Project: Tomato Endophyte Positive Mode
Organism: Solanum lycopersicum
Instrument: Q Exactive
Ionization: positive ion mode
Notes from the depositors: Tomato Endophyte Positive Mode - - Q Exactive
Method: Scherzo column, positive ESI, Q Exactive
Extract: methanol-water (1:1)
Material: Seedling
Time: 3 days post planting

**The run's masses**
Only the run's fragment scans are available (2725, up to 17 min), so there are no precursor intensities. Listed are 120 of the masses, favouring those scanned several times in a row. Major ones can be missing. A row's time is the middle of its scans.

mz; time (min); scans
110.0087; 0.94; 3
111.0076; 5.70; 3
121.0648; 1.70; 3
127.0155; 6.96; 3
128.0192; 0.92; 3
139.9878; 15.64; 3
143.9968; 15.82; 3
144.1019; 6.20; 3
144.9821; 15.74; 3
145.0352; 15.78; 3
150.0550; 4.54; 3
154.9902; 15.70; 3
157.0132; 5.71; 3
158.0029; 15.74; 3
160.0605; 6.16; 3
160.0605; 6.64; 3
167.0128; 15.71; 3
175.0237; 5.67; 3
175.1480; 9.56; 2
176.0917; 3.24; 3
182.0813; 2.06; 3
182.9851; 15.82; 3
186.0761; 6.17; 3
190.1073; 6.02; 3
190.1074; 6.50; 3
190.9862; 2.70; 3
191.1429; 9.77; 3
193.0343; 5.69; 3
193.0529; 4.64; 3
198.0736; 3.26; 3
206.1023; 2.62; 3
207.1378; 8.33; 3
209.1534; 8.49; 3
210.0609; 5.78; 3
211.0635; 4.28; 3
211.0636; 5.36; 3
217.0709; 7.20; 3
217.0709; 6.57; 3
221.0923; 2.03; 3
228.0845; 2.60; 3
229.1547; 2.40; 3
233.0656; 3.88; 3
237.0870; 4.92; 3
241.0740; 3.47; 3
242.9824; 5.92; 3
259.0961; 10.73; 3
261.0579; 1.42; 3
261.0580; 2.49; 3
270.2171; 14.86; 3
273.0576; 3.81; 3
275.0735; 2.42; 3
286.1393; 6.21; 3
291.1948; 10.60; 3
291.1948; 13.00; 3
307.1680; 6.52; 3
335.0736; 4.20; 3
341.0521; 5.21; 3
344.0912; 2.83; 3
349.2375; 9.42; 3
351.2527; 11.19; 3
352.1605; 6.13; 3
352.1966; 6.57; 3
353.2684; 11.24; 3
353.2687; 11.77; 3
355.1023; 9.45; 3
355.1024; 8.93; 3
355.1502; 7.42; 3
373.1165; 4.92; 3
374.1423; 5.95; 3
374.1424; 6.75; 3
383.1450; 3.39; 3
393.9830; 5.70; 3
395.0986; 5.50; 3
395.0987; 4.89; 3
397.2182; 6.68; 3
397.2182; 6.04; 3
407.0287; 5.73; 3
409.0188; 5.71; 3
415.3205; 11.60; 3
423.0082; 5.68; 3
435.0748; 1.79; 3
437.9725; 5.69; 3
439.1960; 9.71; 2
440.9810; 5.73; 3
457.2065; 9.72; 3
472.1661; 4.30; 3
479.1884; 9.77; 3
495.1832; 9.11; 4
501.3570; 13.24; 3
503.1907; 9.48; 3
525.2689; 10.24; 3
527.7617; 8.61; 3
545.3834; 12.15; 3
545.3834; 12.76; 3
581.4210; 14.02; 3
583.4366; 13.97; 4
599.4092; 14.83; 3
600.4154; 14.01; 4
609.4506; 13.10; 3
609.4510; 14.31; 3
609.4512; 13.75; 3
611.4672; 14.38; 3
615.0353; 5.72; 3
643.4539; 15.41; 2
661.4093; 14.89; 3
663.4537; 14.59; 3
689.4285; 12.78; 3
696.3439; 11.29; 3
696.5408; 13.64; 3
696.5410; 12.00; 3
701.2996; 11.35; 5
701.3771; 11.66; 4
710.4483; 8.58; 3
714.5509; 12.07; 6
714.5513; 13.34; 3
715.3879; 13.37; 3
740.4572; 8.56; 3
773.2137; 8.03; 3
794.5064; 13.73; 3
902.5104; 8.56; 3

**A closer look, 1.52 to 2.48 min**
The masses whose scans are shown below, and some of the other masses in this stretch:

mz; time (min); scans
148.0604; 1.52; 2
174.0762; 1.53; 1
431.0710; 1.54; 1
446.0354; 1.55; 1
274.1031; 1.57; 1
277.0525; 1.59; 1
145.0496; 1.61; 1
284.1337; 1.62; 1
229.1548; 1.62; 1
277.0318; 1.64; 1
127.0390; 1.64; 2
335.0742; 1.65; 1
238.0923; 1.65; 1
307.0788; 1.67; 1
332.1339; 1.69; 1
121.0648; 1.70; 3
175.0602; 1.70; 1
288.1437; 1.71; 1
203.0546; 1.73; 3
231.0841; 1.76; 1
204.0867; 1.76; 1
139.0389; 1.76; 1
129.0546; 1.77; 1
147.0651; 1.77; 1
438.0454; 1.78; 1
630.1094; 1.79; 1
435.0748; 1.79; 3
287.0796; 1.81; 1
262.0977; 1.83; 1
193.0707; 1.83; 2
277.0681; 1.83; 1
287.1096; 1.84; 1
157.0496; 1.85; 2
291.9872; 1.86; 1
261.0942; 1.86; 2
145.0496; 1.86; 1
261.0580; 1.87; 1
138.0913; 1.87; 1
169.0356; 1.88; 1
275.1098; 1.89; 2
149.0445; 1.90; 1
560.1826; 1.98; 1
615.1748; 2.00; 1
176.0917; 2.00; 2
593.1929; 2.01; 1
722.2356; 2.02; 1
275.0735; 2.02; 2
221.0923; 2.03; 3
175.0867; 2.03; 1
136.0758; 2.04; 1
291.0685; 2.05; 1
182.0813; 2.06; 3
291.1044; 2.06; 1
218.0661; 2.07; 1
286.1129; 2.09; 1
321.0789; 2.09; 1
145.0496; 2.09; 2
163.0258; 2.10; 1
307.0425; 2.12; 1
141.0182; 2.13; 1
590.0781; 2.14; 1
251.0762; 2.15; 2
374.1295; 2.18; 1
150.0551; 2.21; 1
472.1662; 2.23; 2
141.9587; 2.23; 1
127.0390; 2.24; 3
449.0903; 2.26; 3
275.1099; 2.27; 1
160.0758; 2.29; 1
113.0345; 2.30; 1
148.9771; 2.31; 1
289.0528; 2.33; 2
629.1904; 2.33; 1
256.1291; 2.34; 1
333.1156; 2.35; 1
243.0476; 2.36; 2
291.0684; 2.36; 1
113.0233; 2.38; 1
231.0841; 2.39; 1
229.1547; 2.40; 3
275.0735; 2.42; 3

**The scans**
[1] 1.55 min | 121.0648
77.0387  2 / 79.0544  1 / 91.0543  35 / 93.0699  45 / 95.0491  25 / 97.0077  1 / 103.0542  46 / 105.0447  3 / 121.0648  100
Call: The ion is C8H9O+. Possibly formed in the source. (p = 1.00).
Annotated peaks: 121.0648 precursor; 103.0542 C8H7+ (H2O lost); 95.0491 C6H7O+ (C2H2 lost); 93.0699 C7H9+ (CO lost); 91.0543 C7H7+ (CH2O lost); 77.0387 C6H5+ (C2H4O lost)

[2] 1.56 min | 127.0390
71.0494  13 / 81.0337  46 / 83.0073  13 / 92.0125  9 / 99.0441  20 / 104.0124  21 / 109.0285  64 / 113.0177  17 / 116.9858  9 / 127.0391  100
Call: The ion is C6H7O3+. (p = 1.00).
Annotated peaks: 127.0391 precursor; 109.0285 C6H5O2+ (H2O lost); 99.0441 C5H7O2+ (CO lost); 81.0337 C5H5O+ (CH2O2 lost); 71.0494 C4H7O+ (C2O2 lost)

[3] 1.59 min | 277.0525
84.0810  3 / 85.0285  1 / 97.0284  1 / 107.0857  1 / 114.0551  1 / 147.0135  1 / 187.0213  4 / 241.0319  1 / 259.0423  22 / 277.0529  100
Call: Precursor loses H2O to 259.0423. Fragments with one fitting formula: 114.0551 C5H8NO2+, 97.0284 C5H5O2+.

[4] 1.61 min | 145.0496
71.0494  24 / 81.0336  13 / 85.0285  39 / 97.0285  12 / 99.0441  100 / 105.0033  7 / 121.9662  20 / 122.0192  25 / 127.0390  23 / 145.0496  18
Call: The ion is C6H9O4+. (p = 1.00).
Annotated peaks: 145.0496 precursor; 127.0390 C6H7O3+ (H2O lost); 99.0441 C5H7O2+ (CH2O2 lost); 97.0285 C5H5O2+ (CH4O2 lost); 85.0285 C4H5O2+ (C2H4O2 lost); 81.0336 C5H5O+ (CH2O2 + H2O lost); 71.0494 C4H7O+ (C2H2O3 lost)

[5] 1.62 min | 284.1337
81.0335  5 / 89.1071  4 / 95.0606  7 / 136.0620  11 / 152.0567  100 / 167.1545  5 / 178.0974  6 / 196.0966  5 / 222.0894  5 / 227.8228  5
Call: Best ion formula, uncertain: C10H22NO8+. Another ion of the same compound would help confirm this.

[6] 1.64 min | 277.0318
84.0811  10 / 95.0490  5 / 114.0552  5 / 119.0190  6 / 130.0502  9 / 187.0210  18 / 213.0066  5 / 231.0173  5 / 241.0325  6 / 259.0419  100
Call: Fragments with one fitting formula: 130.0502 C5H8NO3+, 114.0552 C5H8NO2+, 95.0490 C6H7O+.

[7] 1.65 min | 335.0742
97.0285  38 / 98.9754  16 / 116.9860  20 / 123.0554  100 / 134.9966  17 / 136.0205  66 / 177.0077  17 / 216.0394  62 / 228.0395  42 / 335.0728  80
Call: Fragments with one fitting formula: 123.0554 C6H7N2O+, 97.0285 C5H5O2+.

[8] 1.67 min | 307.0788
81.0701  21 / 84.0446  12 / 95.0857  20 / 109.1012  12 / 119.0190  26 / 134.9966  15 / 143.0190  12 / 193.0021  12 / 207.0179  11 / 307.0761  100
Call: Fragments with one fitting formula: 109.1012 C8H13+, 95.0857 C7H11+, 84.0446 C4H6NO+, 81.0701 C6H9+. Often a marker: 84.0446 (glutamate or glutamine fragment); isomers are possible.

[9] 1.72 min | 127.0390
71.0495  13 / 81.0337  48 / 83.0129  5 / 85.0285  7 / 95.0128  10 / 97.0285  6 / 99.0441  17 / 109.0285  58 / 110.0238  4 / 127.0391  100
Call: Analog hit: a known compound | Cc1cc(O)c(C)o1 | [M+H]+ | delta +13.9793 | +O -H2. Likely C6H6O3, observed as [M+H]+. Treat the relationship as a lead only.
Annotated peaks: 127.0391 precursor; 109.0285 C6H5O2+ (H2O lost); 99.0441 C5H7O2+ (CO lost); 85.0285 C4H5O2+ (C2H2O lost); 83.0129 C4H3O2+ (C2H4O lost); 81.0337 C5H5O+ (CH2O2 lost); 71.0495 C4H7O+ (C2O2 lost)

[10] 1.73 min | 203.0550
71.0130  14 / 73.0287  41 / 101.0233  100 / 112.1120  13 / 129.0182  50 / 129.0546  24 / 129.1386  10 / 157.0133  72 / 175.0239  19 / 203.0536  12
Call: Best ion formula, uncertain: C8H11O6+. Another ion of the same compound would help confirm this. (p = 0.70).
Annotated peaks: 203.0536 precursor; 175.0239 C6H7O6+ (C2H4 lost); 157.0133 C6H5O5+ (C2H6O lost); 129.0546 C6H9O3+ (C2H2O3 lost); 129.0182 C5H5O4+ (C3H6O2 lost); 101.0233 C4H5O3+; 73.0287 C3H5O2+; 71.0130 C3H3O2+

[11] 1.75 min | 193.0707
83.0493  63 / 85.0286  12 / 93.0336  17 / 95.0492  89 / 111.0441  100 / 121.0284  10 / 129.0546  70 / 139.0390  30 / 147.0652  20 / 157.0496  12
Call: [M+H]+ of Quinic acid (C7H12O6); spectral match. O=C(O)C1(O)CC(O)C(O)C(O)C1 Isomers are not excluded. (Organic oxygen compounds / Organooxygen compounds).
Annotated peaks: 157.0496 C7H9O4+ (2 H2O lost); 147.0652 C6H11O4+ (CH2O2 lost); 139.0390 C7H7O3+ (3 H2O lost); 129.0546 C6H9O3+ (CH2O2 + H2O lost); 121.0284 C7H5O2+; 111.0441 C6H7O2+; 95.0492 C6H7O+; 93.0336 C6H5O+; 85.0286 C4H5O2+; 83.0493 C5H7O+

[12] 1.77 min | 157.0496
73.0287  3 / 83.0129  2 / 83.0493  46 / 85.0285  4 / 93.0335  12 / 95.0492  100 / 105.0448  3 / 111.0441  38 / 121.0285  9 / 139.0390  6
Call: Elutes with scan 11, and the two masses fit one molecule, C7H12O6, as [M+H]+ there and [M+H-2H2O]+ here. That would make the ion C7H9O4+.
Annotated peaks: 139.0390 C7H7O3+ (H2O lost); 121.0285 C7H5O2+ (2 H2O lost); 111.0441 C6H7O2+ (CH2O2 lost); 95.0492 C6H7O+ (CH2O3 lost); 93.0335 C6H5O+ (CH2O2 + H2O lost); 85.0285 C4H5O2+ (C3H4O2 lost); 83.0493 C5H7O+ (C2H2O3 lost)

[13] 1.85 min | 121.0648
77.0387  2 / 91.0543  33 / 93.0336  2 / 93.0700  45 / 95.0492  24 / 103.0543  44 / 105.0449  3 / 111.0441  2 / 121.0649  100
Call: The ion is C8H9O+. (p = 1.00).
Annotated peaks: 121.0649 precursor; 103.0543 C8H7+ (H2O lost); 95.0492 C6H7O+ (C2H2 lost); 93.0700 C7H9+ (CO lost); 91.0543 C7H7+ (CH2O lost); 77.0387 C6H5+ (C2H4O lost)

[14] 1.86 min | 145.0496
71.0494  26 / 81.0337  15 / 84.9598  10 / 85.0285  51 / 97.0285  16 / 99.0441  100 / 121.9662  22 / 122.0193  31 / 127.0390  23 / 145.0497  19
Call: The ion is C6H9O4+. (p = 1.00).
Annotated peaks: 145.0497 precursor; 127.0390 C6H7O3+ (H2O lost); 99.0441 C5H7O2+ (CH2O2 lost); 97.0285 C5H5O2+ (CH4O2 lost); 85.0285 C4H5O2+ (C2H4O2 lost); 81.0337 C5H5O+ (CH2O2 + H2O lost); 71.0494 C4H7O+ (C2H2O3 lost)

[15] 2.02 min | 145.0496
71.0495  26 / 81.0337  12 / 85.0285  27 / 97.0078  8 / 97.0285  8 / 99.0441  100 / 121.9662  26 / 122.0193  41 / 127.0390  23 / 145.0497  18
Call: The ion is C6H9O4+. (p = 1.00).
Annotated peaks: 145.0497 precursor; 127.0390 C6H7O3+ (H2O lost); 99.0441 C5H7O2+ (CH2O2 lost); 97.0285 C5H5O2+ (CH4O2 lost); 85.0285 C4H5O2+ (C2H4O2 lost); 81.0337 C5H5O+ (CH2O2 + H2O lost); 71.0495 C4H7O+ (C2H2O3 lost)

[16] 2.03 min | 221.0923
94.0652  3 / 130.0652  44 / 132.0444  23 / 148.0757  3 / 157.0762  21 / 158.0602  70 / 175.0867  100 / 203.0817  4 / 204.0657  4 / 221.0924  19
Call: Ion C11H13N2O3+, likely [M+H]+ of C11H12N2O3; structure open. (p = 0.97). Likely class: Indoles and derivatives.
Ranked candidates for C11H12N2O3 [M+H]+: Oxindolylalanine, NC(CC1C(=O)Nc2ccccc21)C(=O)O, p=38%; O=C(O)C1CC2c3ccccc3NOC2N1, p=4%; 2-(3-amino-2-oxo-3,4-dihydro-1H-quinolin-4-yl)acetic acid, NC1C(=O)Nc2ccccc2C1CC(=O)O, p=4%; O=C(O)C1CC2(O)c3ccccc3NC2N1, p=3%; other, p=51%
Annotated peaks: 221.0924 precursor; 203.0817 C11H11N2O2+ (H2O lost); 175.0867 C10H11N2O+ (CH2O2 lost); 158.0602 C10H8NO+ (CH5NO2 lost); 157.0762 C10H9N2+ (CH2O2 + H2O lost); 132.0444 C8H6NO+ (C3H7NO2 lost); 130.0652 C9H8N+ (C2H5NO3 lost)

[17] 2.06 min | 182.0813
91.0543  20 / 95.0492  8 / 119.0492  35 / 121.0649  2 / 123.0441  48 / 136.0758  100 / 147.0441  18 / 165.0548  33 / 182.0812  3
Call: The ion is C9H12NO3+. (p = 1.00). Likely class: Carboxylic acids and derivatives.
Annotated peaks: 182.0812 precursor; 165.0548 C9H9O3+ (NH3 lost); 147.0441 C9H7O2+ (H2O + NH3 lost); 136.0758 C8H10NO+ (CH2O2 lost); 123.0441 C7H7O2+ (C2H5NO lost); 119.0492 C8H7O+ (CH5NO2 lost); 95.0492 C6H7O+ (C3H5NO2 lost); 91.0543 C7H7+ (C2H5NO3 lost)

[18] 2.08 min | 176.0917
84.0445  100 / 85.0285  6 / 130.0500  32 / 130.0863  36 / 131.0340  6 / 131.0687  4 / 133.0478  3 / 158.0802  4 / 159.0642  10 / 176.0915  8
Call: [M+H]+ of C7H13NO4, probably Poly(gamma-ethyl L-glutamate), CCOC(=O)CCC(N)C(=O)O. (p = 0.77). Likely class: Carboxylic acids and derivatives.
Ranked candidates for C7H13NO4 [M+H]+: Poly(gamma-ethyl L-glutamate), CCOC(=O)CCC(N)C(=O)O, p=77%; other, p=23%
Annotated peaks: 176.0915 precursor; 131.0340 C5H7O4+ (C2H7N lost); 130.0863 C6H12NO2+ (CH2O2 lost); 130.0500 C5H8NO3+ (C2H6O lost); 85.0285 C4H5O2+ (C3H9NO2 lost); 84.0445 C4H6NO+ (C3H8O3 lost)

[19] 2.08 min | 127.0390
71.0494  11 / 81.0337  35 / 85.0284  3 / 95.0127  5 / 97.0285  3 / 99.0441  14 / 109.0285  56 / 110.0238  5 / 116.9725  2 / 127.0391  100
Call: The ion is C6H7O3+. (p = 1.00).
Annotated peaks: 127.0391 precursor; 109.0285 C6H5O2+ (H2O lost); 99.0441 C5H7O2+ (CO lost); 97.0285 C5H5O2+ (CH2O lost); 95.0127 C5H3O2+ (CH4O lost); 85.0284 C4H5O2+ (C2H2O lost); 81.0337 C5H5O+ (CH2O2 lost); 71.0494 C4H7O+ (C2O2 lost)

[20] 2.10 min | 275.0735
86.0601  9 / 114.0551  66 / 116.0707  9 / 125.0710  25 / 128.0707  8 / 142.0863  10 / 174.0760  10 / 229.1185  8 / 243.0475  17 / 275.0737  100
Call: Formula candidates: C7H11N6O6+, score 0.13. Precursor loses CH4O to 243.0475. Fragments with one fitting formula: 128.0707 C6H10NO2+, 125.0710 C6H9N2O+, 116.0707 C5H10NO2+, 114.0551 C5H8NO2+, 86.0601 C4H8NO+.

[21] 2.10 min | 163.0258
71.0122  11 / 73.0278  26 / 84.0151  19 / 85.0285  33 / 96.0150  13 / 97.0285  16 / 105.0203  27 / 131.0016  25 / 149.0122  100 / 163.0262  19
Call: Fragments with one fitting formula: 97.0285 C5H5O2+, 85.0285 C4H5O2+, 73.0278 C3H5O2+, 71.0122 C3H3O2+.

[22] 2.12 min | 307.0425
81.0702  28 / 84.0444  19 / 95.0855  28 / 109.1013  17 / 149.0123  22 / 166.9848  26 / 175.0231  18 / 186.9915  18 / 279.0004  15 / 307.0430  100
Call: Fragments with one fitting formula: 95.0855 C7H11+, 84.0444 C4H6NO+, 81.0702 C6H9+. Often a marker: 84.0444 (glutamate or glutamine fragment); isomers are possible.

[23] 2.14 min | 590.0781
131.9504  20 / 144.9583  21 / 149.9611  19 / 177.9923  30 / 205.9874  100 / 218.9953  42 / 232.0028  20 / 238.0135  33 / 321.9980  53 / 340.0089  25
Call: Formula candidates: C17H26N3O16P2+, score 0.86. Top candidate: [M+H]+ of C17H25N3O16P2. Under C17H26N3O16P2+: assigned product ions: 232.0028 C6H8N3O3P2+, 205.9874 C4H6N3O3P2+.

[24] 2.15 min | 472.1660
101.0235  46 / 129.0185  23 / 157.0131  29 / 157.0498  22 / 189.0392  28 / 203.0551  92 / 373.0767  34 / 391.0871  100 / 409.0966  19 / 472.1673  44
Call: Ion C17H30NO14+, likely [M+NH4]+ of C17H26O14; structure open. (p = 0.85).
Annotated peaks: 472.1673 precursor; 409.0966 C15H21O13+; 391.0871 C15H19O12+; 373.0767 C15H17O11+; 203.0551 C8H11O6+; 189.0392 C7H9O6+; 157.0498 C7H9O4+; 157.0131 C6H5O5+; 129.0185 C5H5O4+; 101.0235 C4H5O3+

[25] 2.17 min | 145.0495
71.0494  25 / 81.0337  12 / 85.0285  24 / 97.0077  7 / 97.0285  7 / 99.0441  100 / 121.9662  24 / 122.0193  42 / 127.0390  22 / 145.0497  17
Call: The ion is C6H9O4+. (p = 1.00).
Annotated peaks: 145.0497 precursor; 127.0390 C6H7O3+ (H2O lost); 99.0441 C5H7O2+ (CH2O2 lost); 97.0285 C5H5O2+ (CH4O2 lost); 85.0285 C4H5O2+ (C2H4O2 lost); 81.0337 C5H5O+ (CH2O2 + H2O lost); 71.0494 C4H7O+ (C2H2O3 lost)

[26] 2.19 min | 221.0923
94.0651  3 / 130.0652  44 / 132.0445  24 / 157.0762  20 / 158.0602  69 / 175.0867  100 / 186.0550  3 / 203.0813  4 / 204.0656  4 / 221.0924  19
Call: Ion C11H13N2O3+, likely [M+H]+ of C11H12N2O3; structure open. (p = 0.97). Likely class: Indoles and derivatives.
Ranked candidates for C11H12N2O3 [M+H]+: Oxindolylalanine, NC(CC1C(=O)Nc2ccccc21)C(=O)O, p=38%; O=C(O)C1CC2c3ccccc3NOC2N1, p=4%; 2-(3-amino-2-oxo-3,4-dihydro-1H-quinolin-4-yl)acetic acid, NC1C(=O)Nc2ccccc2C1CC(=O)O, p=4%; O=C(O)C1CC2(O)c3ccccc3NC2N1, p=3%; other, p=51%
Annotated peaks: 221.0924 precursor; 203.0813 C11H11N2O2+ (H2O lost); 175.0867 C10H11N2O+ (CH2O2 lost); 158.0602 C10H8NO+ (CH5NO2 lost); 157.0762 C10H9N2+ (CH2O2 + H2O lost); 132.0445 C8H6NO+ (C3H7NO2 lost); 130.0652 C9H8N+ (C2H5NO3 lost)

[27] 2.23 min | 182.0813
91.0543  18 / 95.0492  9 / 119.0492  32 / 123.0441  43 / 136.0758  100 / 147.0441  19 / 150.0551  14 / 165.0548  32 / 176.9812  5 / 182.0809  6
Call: Neutral formula C9H11NO3 ([M+H]+); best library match Tyrosine, SMILES NC(Cc1ccc(O)cc1)C(=O)O. Isomers are not excluded. (Organic acids and derivatives > Carboxylic acids and derivatives).
Annotated peaks: 182.0809 precursor; 165.0548 C9H9O3+ (NH3 lost); 147.0441 C9H7O2+ (H2O + NH3 lost); 136.0758 C8H10NO+ (CH2O2 lost); 123.0441 C7H7O2+ (C2H5NO lost); 119.0492 C8H7O+ (CH5NO2 lost); 95.0492 C6H7O+ (C3H5NO2 lost); 91.0543 C7H7+ (C2H5NO3 lost)

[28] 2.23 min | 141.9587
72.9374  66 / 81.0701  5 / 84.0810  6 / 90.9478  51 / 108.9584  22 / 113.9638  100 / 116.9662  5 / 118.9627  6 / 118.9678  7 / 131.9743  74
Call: Reads as inorganic or metal-containing ion. (p = 0.80)

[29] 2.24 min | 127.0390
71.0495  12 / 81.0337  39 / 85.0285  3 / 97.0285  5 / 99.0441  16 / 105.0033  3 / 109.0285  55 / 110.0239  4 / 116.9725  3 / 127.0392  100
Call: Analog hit: a known compound | Cc1cc(O)c(C)o1 | [M+H]+ | delta +13.9793 | +O -H2. So [M+H]+ of C6H6O3. The scaffold is a hypothesis.
Annotated peaks: 127.0392 precursor; 109.0285 C6H5O2+ (H2O lost); 99.0441 C5H7O2+ (CO lost); 85.0285 C4H5O2+ (C2H2O lost); 81.0337 C5H5O+ (CH2O2 lost); 71.0495 C4H7O+ (C2O2 lost)

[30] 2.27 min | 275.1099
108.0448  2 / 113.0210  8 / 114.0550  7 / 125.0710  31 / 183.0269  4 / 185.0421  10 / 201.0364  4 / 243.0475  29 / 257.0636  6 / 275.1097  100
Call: The ion is C10H20NaO7+. A better scan would help confirm this.

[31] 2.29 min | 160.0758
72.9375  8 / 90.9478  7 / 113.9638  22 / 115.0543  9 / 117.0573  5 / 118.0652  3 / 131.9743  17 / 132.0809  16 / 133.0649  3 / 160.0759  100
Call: The ion is C10H10NO+.

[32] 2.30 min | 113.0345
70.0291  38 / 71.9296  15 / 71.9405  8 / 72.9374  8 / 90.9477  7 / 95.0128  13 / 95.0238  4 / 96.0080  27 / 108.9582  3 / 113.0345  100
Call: [M+H]+ of C4H4N2O2, probably Uracil, O=c1cc[nH]c(=O)[nH]1. A better scan would help confirm this. (p = 0.80).
Ranked candidates for C4H4N2O2 [M+H]+: Uracil, O=c1cc[nH]c(=O)[nH]1, p=80%; other, p=20%
Annotated peaks: 113.0345 precursor; 96.0080 C4H2NO2+ (NH3 lost); 95.0238 C4H3N2O+ (H2O lost); 70.0291 C3H4NO+ (HNCO lost)

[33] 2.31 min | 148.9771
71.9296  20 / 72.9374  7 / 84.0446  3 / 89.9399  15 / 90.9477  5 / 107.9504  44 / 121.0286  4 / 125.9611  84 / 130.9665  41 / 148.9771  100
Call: Likely iron adduct ion: FeC2H7NO3+. (p = 0.97)

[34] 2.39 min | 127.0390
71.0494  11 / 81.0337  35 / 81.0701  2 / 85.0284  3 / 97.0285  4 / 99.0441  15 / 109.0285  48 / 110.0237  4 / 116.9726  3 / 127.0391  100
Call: The ion is C6H7O3+. (p = 1.00).
Annotated peaks: 127.0391 precursor; 109.0285 C6H5O2+ (H2O lost); 99.0441 C5H7O2+ (CO lost); 97.0285 C5H5O2+ (CH2O lost); 85.0284 C4H5O2+ (C2H2O lost); 81.0337 C5H5O+ (CH2O2 lost); 71.0494 C4H7O+ (C2O2 lost)

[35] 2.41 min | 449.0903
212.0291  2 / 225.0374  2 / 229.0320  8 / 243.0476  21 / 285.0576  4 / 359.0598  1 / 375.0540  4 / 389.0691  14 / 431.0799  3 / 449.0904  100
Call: Best ion formula, uncertain: C15H22NaO14+. (p = 0.70).
Annotated peaks: 449.0904 precursor; 431.0799 C15H20NaO13+ (H2O lost); 389.0691 C13H18NaO12+ (C2H4O2 lost); 285.0576 C10H14NaO8+; 243.0476 C8H12NaO7+; 229.0320 C7H10NaO7+; 225.0374 C8H10NaO6+

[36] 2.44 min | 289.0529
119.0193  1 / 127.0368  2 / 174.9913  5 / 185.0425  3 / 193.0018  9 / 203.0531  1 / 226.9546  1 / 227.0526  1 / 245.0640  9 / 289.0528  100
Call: Ion C9H14NaO9+, likely [M+Na]+ of C9H14O9; structure open. (p = 0.98).
Ranked candidates for C9H14O9 [M+Na]+: O=C(O)CC(=O)OCC1OC(O)C(O)C(O)C1O, p=41%; O=CC(O)C(O)C(O)C(O)COC(=O)CC(=O)O, p=5%; 3-oxo-3-(2,3,4,5,6-pentahydroxycyclohexyl)oxypropanoic acid, O=C(O)CC(=O)OC1C(O)C(O)C(O)C(O)C1O, p=3%; other, p=51%
Annotated peaks: 289.0528 precursor; 245.0640 C8H14NaO7+ (CO2 lost); 227.0526 C8H12NaO6+ (CH2O3 lost); 203.0531 C6H12NaO6+ (C3H2O3 lost); 185.0425 C6H10NaO5+; 127.0368 C4H8NaO3+

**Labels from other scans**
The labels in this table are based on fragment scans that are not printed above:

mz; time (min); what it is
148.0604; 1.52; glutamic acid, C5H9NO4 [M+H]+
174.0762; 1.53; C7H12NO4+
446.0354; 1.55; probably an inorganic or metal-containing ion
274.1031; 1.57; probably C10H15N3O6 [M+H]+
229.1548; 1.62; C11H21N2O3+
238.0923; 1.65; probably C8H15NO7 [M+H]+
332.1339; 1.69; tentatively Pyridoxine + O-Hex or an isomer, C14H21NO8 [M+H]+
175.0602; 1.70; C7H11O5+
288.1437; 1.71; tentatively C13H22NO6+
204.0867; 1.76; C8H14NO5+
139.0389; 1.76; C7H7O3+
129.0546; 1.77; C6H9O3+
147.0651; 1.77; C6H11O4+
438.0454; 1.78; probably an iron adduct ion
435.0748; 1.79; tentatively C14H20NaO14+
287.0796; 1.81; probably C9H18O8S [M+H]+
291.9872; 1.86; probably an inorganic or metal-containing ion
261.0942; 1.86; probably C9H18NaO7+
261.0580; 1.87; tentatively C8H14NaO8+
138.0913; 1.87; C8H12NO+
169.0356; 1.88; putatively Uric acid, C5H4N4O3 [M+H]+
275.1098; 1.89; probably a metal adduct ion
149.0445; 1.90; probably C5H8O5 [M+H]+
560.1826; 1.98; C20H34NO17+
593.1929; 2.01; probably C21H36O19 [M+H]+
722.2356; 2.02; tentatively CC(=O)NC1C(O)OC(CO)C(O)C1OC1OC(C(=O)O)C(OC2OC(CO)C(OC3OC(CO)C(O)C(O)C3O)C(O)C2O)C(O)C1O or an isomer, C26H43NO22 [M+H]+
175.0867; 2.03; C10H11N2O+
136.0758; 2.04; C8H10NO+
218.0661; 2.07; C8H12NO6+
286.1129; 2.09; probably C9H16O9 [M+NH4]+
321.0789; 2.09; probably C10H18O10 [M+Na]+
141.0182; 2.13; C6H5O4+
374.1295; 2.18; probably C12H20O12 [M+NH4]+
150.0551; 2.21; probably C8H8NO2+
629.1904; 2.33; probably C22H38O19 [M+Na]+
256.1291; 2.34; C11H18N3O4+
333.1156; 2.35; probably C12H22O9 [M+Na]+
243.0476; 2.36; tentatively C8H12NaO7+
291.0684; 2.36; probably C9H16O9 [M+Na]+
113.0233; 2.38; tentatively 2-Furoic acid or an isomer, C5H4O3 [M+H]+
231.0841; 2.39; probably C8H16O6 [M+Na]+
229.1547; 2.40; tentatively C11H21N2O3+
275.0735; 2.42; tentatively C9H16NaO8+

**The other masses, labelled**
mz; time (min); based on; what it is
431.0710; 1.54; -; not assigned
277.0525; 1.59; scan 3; not assigned
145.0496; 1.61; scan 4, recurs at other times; C6H9O4+ (perhaps background, or a peak's tail)
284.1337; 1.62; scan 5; tentatively C10H22NO8+
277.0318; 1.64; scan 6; not assigned
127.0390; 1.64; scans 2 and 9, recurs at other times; probably C6H6O3 [M+H]+ (perhaps background, or a peak's tail)
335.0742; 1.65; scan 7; not assigned
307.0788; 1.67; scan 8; not assigned
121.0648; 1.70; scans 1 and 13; C8H9O+
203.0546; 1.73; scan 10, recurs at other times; tentatively C8H11O6+ (perhaps background, or a peak's tail)
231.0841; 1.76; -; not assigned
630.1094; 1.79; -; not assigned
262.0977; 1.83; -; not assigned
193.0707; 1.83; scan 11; putatively Quinic acid, C7H12O6 [M+H]+
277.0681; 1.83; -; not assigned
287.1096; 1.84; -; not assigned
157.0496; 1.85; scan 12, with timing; probably [M+H-2H2O]+ of the molecule that gives 193.0707 (putatively Quinic acid)
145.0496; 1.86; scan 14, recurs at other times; C6H9O4+ (perhaps background, or a peak's tail)
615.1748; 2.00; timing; probably [M+Na]+ of the molecule that gives 593.1929 (C21H36O19)
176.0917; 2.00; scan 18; likely Poly(gamma-ethyl L-glutamate), C7H13NO4 [M+H]+
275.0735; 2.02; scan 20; not assigned
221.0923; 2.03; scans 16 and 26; probably C11H12N2O3 [M+H]+
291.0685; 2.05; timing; probably [M+Na]+ of the molecule that gives 286.1129 (C9H16O9)
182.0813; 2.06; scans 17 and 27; putatively Tyrosine, C9H11NO3 [M+H]+
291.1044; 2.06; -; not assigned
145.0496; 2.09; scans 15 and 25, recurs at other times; C6H9O4+ (perhaps background, or a peak's tail)
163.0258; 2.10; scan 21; not assigned
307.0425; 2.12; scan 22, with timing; probably [M+K]+ of the molecule that gives 286.1129 (C9H16O9)
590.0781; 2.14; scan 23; not assigned
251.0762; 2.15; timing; probably [M+H-H2O]+ of the molecule that gives 286.1129 (C9H16O9)
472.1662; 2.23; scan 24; probably C17H26O14 [M+NH4]+
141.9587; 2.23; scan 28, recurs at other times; probably an inorganic or metal-containing ion (perhaps background, or a peak's tail)
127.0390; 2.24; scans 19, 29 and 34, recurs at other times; probably C6H6O3 [M+H]+ (perhaps background, or a peak's tail)
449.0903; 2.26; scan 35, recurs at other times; tentatively C15H22NaO14+ (perhaps background, or a peak's tail)
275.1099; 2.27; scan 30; probably C10H20NaO7+
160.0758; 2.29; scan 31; probably C10H10NO+
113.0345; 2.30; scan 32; likely Uracil, C4H4N2O2 [M+H]+
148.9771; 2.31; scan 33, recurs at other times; probably an iron adduct ion (perhaps background, or a peak's tail)
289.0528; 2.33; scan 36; probably C9H14O9 [M+Na]+

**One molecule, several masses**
- At 1.83 min, 2 masses probably come from one molecule, putatively Quinic acid (C7H12O6): 193.0707 [M+H]+ and 157.0496 [M+H-2H2O]+.
- At 2.01 min, 2 masses probably come from one molecule, C21H36O19: 593.1929 [M+H]+ and 615.1748 [M+Na]+.
- At 2.09 min, 4 masses probably come from one molecule, C9H16O9: 286.1129 [M+NH4]+, 291.0685 [M+Na]+, 307.0425 [M+K]+ and 251.0762 [M+H-H2O]+.